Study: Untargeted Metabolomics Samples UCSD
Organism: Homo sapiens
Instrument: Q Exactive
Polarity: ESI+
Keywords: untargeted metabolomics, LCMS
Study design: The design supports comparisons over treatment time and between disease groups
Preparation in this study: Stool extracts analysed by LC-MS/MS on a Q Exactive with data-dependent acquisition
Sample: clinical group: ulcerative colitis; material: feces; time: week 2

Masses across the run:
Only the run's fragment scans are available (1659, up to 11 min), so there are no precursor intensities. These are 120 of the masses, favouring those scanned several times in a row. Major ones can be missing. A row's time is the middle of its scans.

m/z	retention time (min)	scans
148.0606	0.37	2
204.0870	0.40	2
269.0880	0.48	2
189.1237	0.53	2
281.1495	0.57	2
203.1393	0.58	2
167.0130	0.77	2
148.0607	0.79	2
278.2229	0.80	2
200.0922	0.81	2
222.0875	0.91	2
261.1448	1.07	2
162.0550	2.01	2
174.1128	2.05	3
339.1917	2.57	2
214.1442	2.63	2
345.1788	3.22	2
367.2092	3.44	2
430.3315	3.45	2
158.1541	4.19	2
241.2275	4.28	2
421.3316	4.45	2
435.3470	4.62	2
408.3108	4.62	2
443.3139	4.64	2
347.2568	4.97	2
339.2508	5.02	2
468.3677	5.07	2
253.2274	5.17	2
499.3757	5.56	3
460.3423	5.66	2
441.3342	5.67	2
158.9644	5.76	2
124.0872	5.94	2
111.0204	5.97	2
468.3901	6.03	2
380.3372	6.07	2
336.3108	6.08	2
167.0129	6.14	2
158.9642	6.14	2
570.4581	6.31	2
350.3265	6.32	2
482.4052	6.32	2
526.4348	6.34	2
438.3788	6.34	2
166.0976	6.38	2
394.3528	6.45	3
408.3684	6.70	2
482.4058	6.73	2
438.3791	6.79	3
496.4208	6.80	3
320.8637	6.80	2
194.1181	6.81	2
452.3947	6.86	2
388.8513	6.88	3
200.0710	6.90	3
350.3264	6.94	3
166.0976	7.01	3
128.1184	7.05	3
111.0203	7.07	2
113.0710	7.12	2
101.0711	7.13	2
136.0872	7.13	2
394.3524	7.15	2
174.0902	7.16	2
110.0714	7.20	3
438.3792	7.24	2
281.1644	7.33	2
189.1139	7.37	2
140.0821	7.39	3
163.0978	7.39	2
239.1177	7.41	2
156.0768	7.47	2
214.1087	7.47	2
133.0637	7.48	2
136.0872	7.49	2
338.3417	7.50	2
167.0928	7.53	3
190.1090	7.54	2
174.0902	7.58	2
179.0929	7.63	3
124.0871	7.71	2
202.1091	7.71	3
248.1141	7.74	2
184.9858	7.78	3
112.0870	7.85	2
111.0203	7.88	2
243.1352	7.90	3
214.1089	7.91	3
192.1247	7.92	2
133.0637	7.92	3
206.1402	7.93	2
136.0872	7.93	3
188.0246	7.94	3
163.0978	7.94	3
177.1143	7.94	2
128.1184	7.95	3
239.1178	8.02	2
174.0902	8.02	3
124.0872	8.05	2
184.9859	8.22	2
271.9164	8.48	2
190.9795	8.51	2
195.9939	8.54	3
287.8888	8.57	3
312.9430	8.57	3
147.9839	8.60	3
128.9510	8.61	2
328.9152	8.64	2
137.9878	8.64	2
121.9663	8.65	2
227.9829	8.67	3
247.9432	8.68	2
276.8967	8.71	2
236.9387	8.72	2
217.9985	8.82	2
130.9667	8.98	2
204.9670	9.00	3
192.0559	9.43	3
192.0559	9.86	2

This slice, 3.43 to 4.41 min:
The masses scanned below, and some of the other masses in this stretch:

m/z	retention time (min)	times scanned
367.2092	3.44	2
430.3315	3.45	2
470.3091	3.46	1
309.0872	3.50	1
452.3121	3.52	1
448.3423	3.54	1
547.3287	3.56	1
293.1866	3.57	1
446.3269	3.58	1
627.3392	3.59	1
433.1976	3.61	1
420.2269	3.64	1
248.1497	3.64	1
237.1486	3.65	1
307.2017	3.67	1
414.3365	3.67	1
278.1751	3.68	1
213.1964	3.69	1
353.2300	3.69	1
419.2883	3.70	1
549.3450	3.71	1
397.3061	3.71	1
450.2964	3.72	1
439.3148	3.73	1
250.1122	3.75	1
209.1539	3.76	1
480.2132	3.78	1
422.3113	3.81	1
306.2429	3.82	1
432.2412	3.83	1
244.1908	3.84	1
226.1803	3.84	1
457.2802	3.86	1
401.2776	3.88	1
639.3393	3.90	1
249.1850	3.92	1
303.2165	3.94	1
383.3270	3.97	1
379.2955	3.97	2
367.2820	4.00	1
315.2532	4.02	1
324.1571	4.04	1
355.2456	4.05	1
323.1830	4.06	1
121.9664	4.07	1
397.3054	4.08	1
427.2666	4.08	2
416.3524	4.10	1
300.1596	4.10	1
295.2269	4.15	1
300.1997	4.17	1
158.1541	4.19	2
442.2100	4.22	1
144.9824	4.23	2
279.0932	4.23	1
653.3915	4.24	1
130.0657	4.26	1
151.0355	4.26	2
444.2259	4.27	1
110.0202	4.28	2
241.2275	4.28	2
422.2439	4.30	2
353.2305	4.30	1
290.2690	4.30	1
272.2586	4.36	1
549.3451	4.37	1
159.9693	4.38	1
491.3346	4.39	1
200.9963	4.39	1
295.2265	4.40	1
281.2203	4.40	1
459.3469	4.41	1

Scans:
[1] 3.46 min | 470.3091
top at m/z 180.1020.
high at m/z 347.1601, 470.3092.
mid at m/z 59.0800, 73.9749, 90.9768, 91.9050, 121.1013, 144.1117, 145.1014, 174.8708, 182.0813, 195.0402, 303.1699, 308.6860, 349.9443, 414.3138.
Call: By mass alone: 145.1014 C11H13+, 121.1013 C9H13+.

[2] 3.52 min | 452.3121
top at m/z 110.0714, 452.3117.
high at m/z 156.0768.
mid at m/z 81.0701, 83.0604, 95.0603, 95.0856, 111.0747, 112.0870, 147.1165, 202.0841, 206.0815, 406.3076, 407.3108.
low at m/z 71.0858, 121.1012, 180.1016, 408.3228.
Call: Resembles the [M+H]+ spectrum of FA 18:2 amide of histidine (m/z 418.3064); the precursor differs by +H2O2. 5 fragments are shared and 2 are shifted. Ion C24H42N3O5+, neutral C24H41N3O5. Most simply two hydroxyls across a double bond, position undetermined. The formula is firmer than the structure.
Fragment ions:
  452.3117 precursor
  406.3076 C23H40N3O3+ (loss of CH2O2)
  156.0768 C6H10N3O2+
  112.0870 C5H10N3+
  110.0714 C5H8N3+
  95.0856 C7H11+
  95.0603 C5H7N2+
  83.0604 C4H7N2+
  81.0701 C6H9+

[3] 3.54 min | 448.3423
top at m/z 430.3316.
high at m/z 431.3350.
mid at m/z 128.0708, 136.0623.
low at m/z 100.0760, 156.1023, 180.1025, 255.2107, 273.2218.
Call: The ion is C27H46NO4+.
Fragment ions:
  430.3316 C27H44NO3+ (loss of H2O)
  128.0708 C6H10NO2+

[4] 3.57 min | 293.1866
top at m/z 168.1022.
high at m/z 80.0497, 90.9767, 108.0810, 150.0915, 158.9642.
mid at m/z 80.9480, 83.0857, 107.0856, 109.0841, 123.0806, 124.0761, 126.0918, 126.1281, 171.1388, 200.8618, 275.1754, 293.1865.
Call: The ion is C16H25N2O3+. Possibly formed in the source.
Fragment ions:
  293.1865 precursor
  275.1754 C16H23N2O2+ (loss of H2O)
  171.1388 C10H19O2+ (loss of C6H6N2O)
  168.1022 C9H14NO2+ (loss of C7H11NO)
  150.0915 C9H12NO+ (loss of C7H13NO2)
  126.1281 C8H16N+ (loss of C8H9NO3)
  126.0918 C7H12NO+ (loss of C9H13NO2)
  124.0761 C7H10NO+ (loss of C9H15NO2)
  123.0806 C8H11O+ (loss of C8H14N2O2)
  108.0810 C7H10N+ (loss of C9H15NO3)
  107.0856 C8H11+ (loss of C8H14N2O3)
  83.0857 C6H11+
  80.0497 C5H6N+

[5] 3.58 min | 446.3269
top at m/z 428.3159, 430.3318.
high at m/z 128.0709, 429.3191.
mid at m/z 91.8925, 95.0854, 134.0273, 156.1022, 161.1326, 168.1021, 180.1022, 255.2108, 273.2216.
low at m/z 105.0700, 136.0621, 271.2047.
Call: The ion is C27H44NO4+.
Fragment ions:
  428.3159 C27H42NO3+ (loss of H2O)
  273.2216 C19H29O+ (loss of C8H15NO3)
  255.2108 C19H27+ (loss of C8H17NO4)
  180.1022 C10H14NO2+
  168.1021 C9H14NO2+
  161.1326 C12H17+
  156.1022 C8H14NO2+
  128.0709 C6H10NO2+
  95.0854 C7H11+

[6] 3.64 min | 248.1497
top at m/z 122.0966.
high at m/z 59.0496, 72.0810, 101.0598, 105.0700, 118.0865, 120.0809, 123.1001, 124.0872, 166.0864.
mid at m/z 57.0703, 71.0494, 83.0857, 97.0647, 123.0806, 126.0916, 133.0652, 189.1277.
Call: Ion formula probably C11H22NO5+.
Fragment ions:
  166.0864 C9H12NO2+
  133.0652 C9H9O+
  126.0916 C7H12NO+ (loss of C4H10O4)
  123.0806 C8H11O+
  122.0966 C8H12N+
  120.0809 C8H10N+
  118.0865 C5H12NO2+ (loss of C6H10O3)
  105.0700 C8H9+
  101.0598 C5H9O2+ (loss of C6H13NO3)
  97.0647 C6H9O+ (loss of C5H13NO4)
  83.0857 C6H11+ (loss of C5H11NO5)
  72.0810 C4H10N+ (loss of C7H12O5)
  71.0494 C4H7O+ (loss of C7H15NO4)
  59.0496 C3H7O+ (loss of C8H15NO4)
  57.0703 C4H9+ (loss of C7H13NO5)

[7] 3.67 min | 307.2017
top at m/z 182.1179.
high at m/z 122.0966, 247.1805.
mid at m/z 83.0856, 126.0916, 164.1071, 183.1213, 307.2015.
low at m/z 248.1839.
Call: Ion formula probably C17H27N2O3+.
Fragment ions:
  307.2015 precursor
  247.1805 C15H23N2O+ (loss of C2H4O2)
  182.1179 C10H16NO2+ (loss of C7H11NO)
  164.1071 C10H14NO+ (loss of C7H13NO2)
  126.0916 C7H12NO+ (loss of C10H15NO2)
  122.0966 C8H12N+ (loss of C9H15NO3)
  83.0856 C6H11+

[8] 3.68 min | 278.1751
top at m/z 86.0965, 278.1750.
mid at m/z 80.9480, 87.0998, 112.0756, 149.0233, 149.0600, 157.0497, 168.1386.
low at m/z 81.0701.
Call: Likely O=C(CCCCc1ccc(O)c(O)c1)N1CCCCC1 (C16H23NO3, [M+H]+). Class: Piperidines.
Fragment ions:
  278.1750 precursor
  168.1386 C10H18NO+ (loss of C6H6O2)
  149.0600 C9H9O2+ (loss of C7H15NO)
  149.0233 C8H5O3+ (loss of C8H19N)
  112.0756 C6H10NO+ (loss of C10H14O2)
  86.0965 C5H12N+ (loss of C11H12O3)
Possible structures for C16H23NO3 [M+H]+ (probability):
  O=C(CCCCc1ccc(O)c(O)c1)N1CCCCC1 (77%)
  something else (23%)

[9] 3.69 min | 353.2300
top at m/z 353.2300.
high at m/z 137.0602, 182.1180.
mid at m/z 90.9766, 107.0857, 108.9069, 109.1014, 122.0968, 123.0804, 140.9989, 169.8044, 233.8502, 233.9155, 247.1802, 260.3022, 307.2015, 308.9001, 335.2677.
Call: Ion formula probably C18H34NaO5+. A better scan would help confirm this.

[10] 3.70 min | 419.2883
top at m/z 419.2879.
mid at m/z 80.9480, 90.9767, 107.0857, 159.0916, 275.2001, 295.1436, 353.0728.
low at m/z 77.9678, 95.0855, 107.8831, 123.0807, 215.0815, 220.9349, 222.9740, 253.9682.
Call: Ion formula probably C22H40N2NaO4+. This ion alone may not settle the call.

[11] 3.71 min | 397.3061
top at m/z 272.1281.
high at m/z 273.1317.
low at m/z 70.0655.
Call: Ion formula probably C22H41N2O4+. A better scan would help confirm this. Some main peaks are unassigned, so the spectrum may be mixed.

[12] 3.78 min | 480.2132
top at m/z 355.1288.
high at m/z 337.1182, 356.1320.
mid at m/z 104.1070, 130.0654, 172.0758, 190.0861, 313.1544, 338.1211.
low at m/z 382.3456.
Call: Formula candidates: C26H30N3O6+, score 0.39. By mass alone: 104.1070 C5H14NO+.

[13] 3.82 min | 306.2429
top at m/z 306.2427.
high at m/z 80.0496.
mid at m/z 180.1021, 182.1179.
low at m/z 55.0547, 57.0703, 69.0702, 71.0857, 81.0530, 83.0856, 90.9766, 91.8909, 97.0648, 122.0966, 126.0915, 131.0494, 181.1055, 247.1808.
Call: The ion is C19H32NO2+. A better scan would help confirm this.
Fragment ions:
  306.2427 precursor
  182.1179 C10H16NO2+ (loss of C9H16)
  180.1021 C10H14NO2+ (loss of C9H18)
  131.0494 C9H7O+
  126.0915 C7H12NO+ (loss of C12H20O)
  122.0966 C8H12N+ (loss of C11H20O2)
  83.0856 C6H11+
  80.0496 C5H6N+
  71.0857 C5H11+
  69.0702 C5H9+
  57.0703 C4H9+
  55.0547 C4H7+

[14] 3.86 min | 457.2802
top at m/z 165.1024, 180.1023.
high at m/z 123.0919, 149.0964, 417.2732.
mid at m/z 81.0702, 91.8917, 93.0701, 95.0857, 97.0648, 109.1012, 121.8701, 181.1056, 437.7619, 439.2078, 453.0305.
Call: Ion formula probably C25H37N4O4+.
Fragment ions:
  180.1023 C10H14NO2+
  165.1024 C9H13N2O+
  149.0964 C10H13O+
  123.0919 C7H11N2+
  109.1012 C8H13+
  97.0648 C6H9O+
  95.0857 C7H11+
  93.0701 C7H9+
  81.0702 C6H9+

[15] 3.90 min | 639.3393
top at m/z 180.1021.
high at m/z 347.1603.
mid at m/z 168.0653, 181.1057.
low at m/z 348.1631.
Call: C34H47N4O8+; most likely C34H46N4O8 as [M+H]+. No structure assigned.
Fragment ions:
  347.1603 C18H23N2O5+
  180.1021 C10H14NO2+
  168.0653 C8H10NO3+

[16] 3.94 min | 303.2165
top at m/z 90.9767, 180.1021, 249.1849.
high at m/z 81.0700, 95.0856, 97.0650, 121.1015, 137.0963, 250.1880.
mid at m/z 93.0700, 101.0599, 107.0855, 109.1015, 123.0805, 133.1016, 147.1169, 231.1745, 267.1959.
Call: C16H31O5+; most likely C16H30O5 as [M+H]+. No structure assigned.
Fragment ions:
  267.1959 C16H27O3+ (loss of 2 H2O)
  249.1849 C16H25O2+ (loss of 3 H2O)
  231.1745 C16H23O+
  147.1169 C11H15+
  137.0963 C9H13O+
  133.1016 C10H13+
  123.0805 C8H11O+
  121.1015 C9H13+
  109.1015 C8H13+ (loss of C8H18O5)
  107.0855 C8H11+
  101.0599 C5H9O2+
  97.0650 C6H9O+
  95.0856 C7H11+
  93.0700 C7H9+
  81.0700 C6H9+

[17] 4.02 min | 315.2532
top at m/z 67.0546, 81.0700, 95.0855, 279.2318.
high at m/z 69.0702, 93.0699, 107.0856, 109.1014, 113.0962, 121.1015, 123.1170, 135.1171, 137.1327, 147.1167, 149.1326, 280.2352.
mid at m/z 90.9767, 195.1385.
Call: C18H35O4+; most likely C18H34O4 as [M+H]+. No structure assigned.
Fragment ions:
  279.2318 C18H31O2+ (loss of 2 H2O)
  149.1326 C11H17+
  147.1167 C11H15+
  137.1327 C10H17+ (loss of C8H18O4)
  135.1171 C10H15+
  123.1170 C9H15+ (loss of C9H20O4)
  121.1015 C9H13+
  113.0962 C7H13O+
  109.1014 C8H13+
  107.0856 C8H11+
  95.0855 C7H11+
  93.0699 C7H9+
  81.0700 C6H9+
  69.0702 C5H9+
  67.0546 C5H7+

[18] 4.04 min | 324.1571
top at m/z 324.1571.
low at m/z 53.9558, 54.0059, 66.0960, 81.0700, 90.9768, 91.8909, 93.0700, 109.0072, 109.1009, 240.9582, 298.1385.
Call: Ion formula probably C18H23NNaO3+. This ion alone may not settle the call.

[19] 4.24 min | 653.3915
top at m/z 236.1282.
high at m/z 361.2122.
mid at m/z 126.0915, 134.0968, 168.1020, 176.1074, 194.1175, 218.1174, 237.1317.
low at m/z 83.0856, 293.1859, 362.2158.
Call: Formula candidates: C36H53N4O7+, score 0.16. By mass alone: 134.0968 C9H12N+, 126.0915 C7H12NO+.

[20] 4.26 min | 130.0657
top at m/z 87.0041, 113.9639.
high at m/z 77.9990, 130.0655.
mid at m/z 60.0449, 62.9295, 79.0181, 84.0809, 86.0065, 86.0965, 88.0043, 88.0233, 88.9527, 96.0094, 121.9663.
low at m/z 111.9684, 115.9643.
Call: Ion formula probably C9H8N+. Possibly formed in the source. Some main peaks are unassigned, so the spectrum may be mixed.

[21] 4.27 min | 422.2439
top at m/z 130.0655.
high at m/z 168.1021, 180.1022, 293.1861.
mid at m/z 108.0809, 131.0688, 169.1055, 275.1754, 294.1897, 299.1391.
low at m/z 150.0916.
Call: C25H32N3O3+; most likely C25H31N3O3 as [M+H]+. No structure assigned.
Fragment ions:
  299.1391 C17H19N2O3+ (loss of C8H13N)
  293.1861 C16H25N2O3+ (loss of C9H7N)
  275.1754 C16H23N2O2+ (loss of C9H9NO)
  180.1022 C10H14NO2+
  168.1021 C9H14NO2+
  130.0655 C9H8N+
  108.0809 C7H10N+

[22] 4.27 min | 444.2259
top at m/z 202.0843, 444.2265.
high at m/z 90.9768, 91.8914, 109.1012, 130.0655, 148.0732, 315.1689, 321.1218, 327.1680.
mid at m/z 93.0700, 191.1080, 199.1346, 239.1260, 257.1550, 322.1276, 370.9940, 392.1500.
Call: Appears at about the same time as scan 21, and the two masses fit one molecule, C25H31N3O3, as [M+H]+ there and [M+Na]+ here. That would make the ion C25H31N3NaO3+.
Fragment ions:
  444.2265 precursor
  327.1680 C17H24N2NaO3+ (loss of C8H7N)
  321.1218 C17H18N2NaO3+ (loss of C8H13N)
  315.1689 C16H24N2NaO3+ (loss of C9H7N)
  239.1260 C11H17N3O3+•
  202.0843 C10H13NNaO2+
  148.0732 C7H11NNaO+
  130.0655 C9H8N+
  109.1012 C8H13+
  93.0700 C7H9+

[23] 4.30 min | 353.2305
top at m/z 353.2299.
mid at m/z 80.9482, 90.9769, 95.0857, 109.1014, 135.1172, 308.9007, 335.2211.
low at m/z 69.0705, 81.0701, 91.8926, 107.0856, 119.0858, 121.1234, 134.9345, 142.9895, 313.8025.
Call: Ion formula probably C18H34NaO5+. A better scan would help confirm this.

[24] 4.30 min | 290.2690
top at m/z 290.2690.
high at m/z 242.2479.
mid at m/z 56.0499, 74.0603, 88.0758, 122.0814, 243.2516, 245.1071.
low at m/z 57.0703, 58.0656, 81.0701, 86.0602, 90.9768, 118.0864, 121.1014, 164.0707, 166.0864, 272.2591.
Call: The ion is C16H36NO3+.
Fragment ions:
  290.2690 precursor
  272.2591 C16H34NO2+ (loss of H2O)
  242.2479 C15H32NO+ (loss of CH4O2)
  122.0814 C4H12NO3+ (loss of C12H24)
  121.1014 C9H13+
  118.0864 C5H12NO2+ (loss of C11H24O)
  88.0758 C4H10NO+
  86.0602 C4H8NO+
  81.0701 C6H9+
  74.0603 C3H8NO+
  58.0656 C3H8N+
  57.0703 C4H9+
  56.0499 C3H6N+

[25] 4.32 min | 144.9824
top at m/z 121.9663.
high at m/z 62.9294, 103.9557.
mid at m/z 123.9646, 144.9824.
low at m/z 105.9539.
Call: Likely inorganic or metal-containing ion.

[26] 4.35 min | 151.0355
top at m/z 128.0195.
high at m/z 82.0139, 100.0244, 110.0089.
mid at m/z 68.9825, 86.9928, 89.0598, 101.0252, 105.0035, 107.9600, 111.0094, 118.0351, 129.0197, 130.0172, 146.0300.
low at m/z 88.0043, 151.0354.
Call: Likely magnesium adduct ion: MgC5H7N2O2+.

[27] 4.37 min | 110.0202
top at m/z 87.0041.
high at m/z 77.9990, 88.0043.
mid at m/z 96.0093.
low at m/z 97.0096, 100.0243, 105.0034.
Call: Likely inorganic or metal-containing ion.

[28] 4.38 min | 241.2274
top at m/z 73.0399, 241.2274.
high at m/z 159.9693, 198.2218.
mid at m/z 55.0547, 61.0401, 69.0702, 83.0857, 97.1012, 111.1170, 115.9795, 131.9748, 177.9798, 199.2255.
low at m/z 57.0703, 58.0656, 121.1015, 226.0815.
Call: C14H29N2O+; most likely C14H28N2O as [M+H]+. No structure assigned.
Fragment ions:
  241.2274 precursor
  198.2218 C13H28N+ (loss of HNCO)
  111.1170 C8H15+ (loss of C6H14N2O)
  97.1012 C7H13+ (loss of C7H16N2O)
  83.0857 C6H11+ (loss of C8H18N2O)
  73.0399 C2H5N2O+ (loss of C12H24)
  69.0702 C5H9+ (loss of C9H20N2O)
  57.0703 C4H9+ (loss of C10H20N2O)
  55.0547 C4H7+ (loss of C10H22N2O)
Possible structures for C14H28N2O [M+H]+ (probability):
  5,5-dipentyl-1,3-diazinan-2-one, CCCCCC1(CCCCC)CNC(=O)NC1 (8%)
  4-undecylimidazolidin-2-one, CCCCCCCCCCCC1CNC(=O)N1 (8%)
  something else (84%)

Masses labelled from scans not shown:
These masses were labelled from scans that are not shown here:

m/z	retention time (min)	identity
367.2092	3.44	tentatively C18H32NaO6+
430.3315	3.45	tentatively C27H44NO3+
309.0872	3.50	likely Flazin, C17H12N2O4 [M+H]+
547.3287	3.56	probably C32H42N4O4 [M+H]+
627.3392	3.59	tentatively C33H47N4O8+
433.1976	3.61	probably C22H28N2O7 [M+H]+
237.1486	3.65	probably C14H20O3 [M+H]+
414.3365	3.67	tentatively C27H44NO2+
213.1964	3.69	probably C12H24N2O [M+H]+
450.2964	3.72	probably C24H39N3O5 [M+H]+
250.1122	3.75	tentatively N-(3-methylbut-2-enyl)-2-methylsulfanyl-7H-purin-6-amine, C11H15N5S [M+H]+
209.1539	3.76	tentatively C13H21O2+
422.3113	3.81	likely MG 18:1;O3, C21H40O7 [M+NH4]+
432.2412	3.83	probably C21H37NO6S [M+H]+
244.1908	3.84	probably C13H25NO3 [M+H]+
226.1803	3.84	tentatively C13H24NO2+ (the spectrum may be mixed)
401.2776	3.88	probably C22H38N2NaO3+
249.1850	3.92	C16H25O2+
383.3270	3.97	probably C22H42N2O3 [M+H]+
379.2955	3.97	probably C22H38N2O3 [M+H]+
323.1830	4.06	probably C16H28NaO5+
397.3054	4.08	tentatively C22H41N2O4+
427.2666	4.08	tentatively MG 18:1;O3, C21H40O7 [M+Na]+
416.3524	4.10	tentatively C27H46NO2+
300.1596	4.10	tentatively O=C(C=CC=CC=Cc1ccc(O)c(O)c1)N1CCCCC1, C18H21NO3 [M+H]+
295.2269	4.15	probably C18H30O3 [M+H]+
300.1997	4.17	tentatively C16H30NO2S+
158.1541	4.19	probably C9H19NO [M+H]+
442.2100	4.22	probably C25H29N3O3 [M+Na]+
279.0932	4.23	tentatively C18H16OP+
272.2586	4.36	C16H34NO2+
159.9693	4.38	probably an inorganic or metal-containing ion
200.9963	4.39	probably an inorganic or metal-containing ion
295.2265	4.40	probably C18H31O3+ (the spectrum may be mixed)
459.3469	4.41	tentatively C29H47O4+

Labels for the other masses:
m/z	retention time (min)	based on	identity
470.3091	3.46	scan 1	unknown
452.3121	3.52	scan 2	probably C24H41N3O5 [M+H]+
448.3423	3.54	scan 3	C27H46NO4+
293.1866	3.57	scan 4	C16H25N2O3+
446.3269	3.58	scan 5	C27H44NO4+
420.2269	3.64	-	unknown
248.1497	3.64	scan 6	tentatively C11H22NO5+
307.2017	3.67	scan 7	tentatively C17H27N2O3+
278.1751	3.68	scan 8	likely O=C(CCCCc1ccc(O)c(O)c1)N1CCCCC1, C16H23NO3 [M+H]+
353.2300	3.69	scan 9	tentatively C18H34NaO5+
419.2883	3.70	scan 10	tentatively C22H40N2NaO4+
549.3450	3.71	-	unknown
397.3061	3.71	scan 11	tentatively C22H41N2O4+ (the spectrum may be mixed)
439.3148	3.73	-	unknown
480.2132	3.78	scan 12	unknown
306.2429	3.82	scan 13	probably C19H32NO2+
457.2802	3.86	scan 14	tentatively C25H37N4O4+
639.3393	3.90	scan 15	probably C34H46N4O8 [M+H]+
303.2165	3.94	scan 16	probably C16H30O5 [M+H]+
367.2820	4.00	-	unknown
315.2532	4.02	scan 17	probably C18H34O4 [M+H]+
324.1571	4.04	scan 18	tentatively C18H23NNaO3+
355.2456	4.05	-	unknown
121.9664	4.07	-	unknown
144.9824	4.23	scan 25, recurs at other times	probably an inorganic or metal-containing ion (perhaps background, or a peak's tail)
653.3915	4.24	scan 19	unknown
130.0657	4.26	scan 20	tentatively C9H8N+ (the spectrum may be mixed)
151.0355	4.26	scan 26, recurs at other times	probably a magnesium adduct ion (perhaps background, or a peak's tail)
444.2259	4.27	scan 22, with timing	probably [M+Na]+ of the molecule that gives 422.2439 (C25H31N3O3)
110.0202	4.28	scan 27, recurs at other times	probably an inorganic or metal-containing ion (perhaps background, or a peak's tail)
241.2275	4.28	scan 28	probably C14H28N2O [M+H]+
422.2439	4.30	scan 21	probably C25H31N3O3 [M+H]+
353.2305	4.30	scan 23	tentatively C18H34NaO5+
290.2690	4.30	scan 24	C16H36NO3+
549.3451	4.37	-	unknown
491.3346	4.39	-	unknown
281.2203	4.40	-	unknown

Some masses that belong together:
- At 4.30 min, 2 masses probably come from one molecule, C25H31N3O3: 422.2439 [M+H]+ and 444.2259 [M+Na]+.